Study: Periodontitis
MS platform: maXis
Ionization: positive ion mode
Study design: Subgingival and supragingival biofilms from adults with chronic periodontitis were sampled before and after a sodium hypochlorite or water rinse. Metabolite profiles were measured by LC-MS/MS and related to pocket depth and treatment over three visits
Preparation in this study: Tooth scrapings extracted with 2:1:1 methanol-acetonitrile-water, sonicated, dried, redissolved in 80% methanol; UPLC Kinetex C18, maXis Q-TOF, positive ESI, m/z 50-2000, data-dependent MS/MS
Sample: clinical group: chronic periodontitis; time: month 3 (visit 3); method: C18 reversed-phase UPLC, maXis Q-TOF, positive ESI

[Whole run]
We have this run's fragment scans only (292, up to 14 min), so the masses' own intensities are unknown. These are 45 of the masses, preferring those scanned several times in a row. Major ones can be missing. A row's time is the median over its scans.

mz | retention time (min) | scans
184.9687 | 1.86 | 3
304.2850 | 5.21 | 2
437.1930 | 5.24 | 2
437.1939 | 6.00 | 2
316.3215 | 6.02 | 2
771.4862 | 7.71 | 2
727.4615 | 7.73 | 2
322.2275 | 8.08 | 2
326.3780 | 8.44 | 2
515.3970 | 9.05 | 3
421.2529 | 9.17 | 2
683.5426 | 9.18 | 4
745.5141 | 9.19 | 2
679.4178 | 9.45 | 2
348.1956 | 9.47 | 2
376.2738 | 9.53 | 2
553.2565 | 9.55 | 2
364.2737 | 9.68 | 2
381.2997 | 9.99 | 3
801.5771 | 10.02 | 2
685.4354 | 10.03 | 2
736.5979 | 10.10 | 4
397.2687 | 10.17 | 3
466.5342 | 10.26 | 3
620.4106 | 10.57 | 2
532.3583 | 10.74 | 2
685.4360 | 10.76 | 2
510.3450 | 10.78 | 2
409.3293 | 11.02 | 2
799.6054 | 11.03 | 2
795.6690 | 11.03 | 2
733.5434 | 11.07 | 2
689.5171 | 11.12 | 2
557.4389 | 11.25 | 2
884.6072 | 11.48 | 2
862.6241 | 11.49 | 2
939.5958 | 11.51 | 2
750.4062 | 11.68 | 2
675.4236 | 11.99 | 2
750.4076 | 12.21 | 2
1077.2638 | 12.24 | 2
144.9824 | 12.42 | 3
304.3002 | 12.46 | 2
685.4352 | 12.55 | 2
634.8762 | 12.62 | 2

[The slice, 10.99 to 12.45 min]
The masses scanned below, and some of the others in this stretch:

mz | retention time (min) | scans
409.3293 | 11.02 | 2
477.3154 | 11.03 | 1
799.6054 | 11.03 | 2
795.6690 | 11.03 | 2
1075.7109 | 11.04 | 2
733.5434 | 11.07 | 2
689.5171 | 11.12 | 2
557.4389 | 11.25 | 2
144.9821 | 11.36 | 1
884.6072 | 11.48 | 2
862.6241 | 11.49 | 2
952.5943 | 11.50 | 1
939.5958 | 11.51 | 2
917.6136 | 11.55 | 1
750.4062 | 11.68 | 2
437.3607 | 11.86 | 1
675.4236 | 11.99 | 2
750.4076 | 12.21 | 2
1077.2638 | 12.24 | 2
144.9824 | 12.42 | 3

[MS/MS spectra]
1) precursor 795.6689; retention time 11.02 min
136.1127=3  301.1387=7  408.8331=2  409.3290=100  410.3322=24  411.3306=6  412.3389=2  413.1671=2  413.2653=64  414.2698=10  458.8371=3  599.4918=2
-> Best ion formula, uncertain: C46H92NaO8+.

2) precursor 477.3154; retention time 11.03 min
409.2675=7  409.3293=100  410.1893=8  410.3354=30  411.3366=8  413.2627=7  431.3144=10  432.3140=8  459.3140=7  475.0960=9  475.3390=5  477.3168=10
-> Ranked ion formulas (unconfirmed): C28H46O4P+ 0.18.

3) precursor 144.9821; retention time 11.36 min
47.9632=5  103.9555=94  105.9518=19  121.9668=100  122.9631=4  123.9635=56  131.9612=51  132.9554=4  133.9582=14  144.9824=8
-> Reads as inorganic or metal-containing ion.

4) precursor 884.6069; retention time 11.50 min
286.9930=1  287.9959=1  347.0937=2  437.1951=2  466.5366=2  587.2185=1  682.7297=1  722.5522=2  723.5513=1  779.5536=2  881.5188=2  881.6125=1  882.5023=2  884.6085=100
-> Best ion formula, uncertain: C46H87NNaO13+. A better scan would help confirm this.

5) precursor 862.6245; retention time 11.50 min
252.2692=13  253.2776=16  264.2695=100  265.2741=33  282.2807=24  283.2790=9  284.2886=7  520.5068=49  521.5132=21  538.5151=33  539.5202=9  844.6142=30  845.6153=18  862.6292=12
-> Tentative: Hex2Cer 18:1;O2/16:0 (C46H87NO13, [M+H]+). Class: dihexosylceramide.
Peak formulas, by exact mass:
252.2692 C17H34N+
264.2695 C18H34N+
282.2807 C18H36NO+
520.5068 C34H66NO2+
538.5151 C34H68NO3+
844.6142 C46H86NO12+ (loss of H2O)
862.6292 C46H88NO13+ (precursor)

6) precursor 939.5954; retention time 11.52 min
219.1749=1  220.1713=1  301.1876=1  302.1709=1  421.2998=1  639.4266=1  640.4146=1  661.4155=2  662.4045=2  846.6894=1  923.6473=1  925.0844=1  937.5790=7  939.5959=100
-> Best ion formula, uncertain: C56H84NaO10+. A better scan would help confirm this.

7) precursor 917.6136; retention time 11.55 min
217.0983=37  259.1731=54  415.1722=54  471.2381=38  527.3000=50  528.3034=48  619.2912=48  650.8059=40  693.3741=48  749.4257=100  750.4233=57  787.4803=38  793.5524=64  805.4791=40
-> [M+H]+ of C56H84O10; best candidate, uncertain: CC(C)(C)c1cc(CCC(=O)OCC(CO)(COC(=O)CCc2cc(C(C)(C)C)c(O)c(C(C)(C)C)c2)COC(=O)CCc2cc(C(C)(C)C)c(O)c(C(C)(C)C)c2)cc(C(C)(C)C)c1O. A better scan would help confirm this.
Peak formulas, by exact mass:
527.3000 C31H43O7+
619.2912 C36H43O9+
749.4257 C44H61O10+
787.4803 C48H67O9+
Possible structures for C56H84O10 [M+H]+ (probability):
60% CC(C)(C)c1cc(CCC(=O)OCC(CO)(COC(=O)CCc2cc(C(C)(C)C)c(O)c(C(C)(C)C)c2)COC(=O)CCc2cc(C(C)(C)C)c(O)c(C(C)(C)C)c2)cc(C(C)(C)C)c1O
40% something else

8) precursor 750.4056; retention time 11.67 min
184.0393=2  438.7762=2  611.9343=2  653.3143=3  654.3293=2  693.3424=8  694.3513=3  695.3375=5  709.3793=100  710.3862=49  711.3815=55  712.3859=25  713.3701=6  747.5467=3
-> Ranked ion formulas (unconfirmed): C39H60NO13+ 0.19.

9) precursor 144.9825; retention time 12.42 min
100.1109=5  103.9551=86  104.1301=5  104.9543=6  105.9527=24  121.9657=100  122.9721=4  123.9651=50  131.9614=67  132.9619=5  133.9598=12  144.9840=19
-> Reads as inorganic or metal-containing ion.

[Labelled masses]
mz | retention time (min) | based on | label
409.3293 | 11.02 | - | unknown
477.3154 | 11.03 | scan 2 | unknown
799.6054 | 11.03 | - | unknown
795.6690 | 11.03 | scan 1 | tentatively C46H92NaO8+
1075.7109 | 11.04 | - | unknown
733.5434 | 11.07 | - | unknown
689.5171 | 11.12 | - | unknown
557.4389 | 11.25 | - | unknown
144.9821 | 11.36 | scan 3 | probably an inorganic or metal-containing ion
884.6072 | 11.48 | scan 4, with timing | probably [M+Na]+ of the molecule that gives 862.6241 (tentatively Hex2Cer 18:1;O2/16:0 or an isomer)
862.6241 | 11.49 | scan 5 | tentatively Hex2Cer 18:1;O2/16:0 or an isomer, C46H87NO13 [M+H]+
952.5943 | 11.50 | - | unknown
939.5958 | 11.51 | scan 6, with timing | probably [M+Na]+ of the molecule that gives 917.6136 (C56H84O10), usually a lab contaminant
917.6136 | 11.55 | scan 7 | tentatively CC(C)(C)c1cc(CCC(=O)OCC(CO)(COC(=O)CCc2cc(C(C)(C)C)c(O)c(C(C)(C)C)c2)COC(=O)CCc2cc(C(C)(C)C)c(O)c(C(C)(C)C)c2)cc(C(C)(C)C)c1O, C56H84O10 [M+H]+, usually a lab contaminant
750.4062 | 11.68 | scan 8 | unknown
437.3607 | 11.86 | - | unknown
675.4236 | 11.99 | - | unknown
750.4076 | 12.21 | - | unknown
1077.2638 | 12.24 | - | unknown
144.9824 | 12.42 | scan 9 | probably an inorganic or metal-containing ion

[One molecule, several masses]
- At 11.49 min, 2 masses probably come from one molecule, tentatively Hex2Cer 18:1;O2/16:0 or an isomer (C46H87NO13): 862.6241 [M+H]+ and 884.6072 [M+Na]+.
- At 11.55 min, 2 masses probably come from one molecule, tentatively CC(C)(C)c1cc(CCC(=O)OCC(CO)(COC(=O)CCc2cc(C(C)(C)C)c(O)c(C(C)(C)C)c2)COC(=O)CCc2cc(C(C)(C)C)c(O)c(C(C)(C)C)c2)cc(C(C)(C)C)c1O (C56H84O10), usually a lab contaminant: 917.6136 [M+H]+ and 939.5958 [M+Na]+.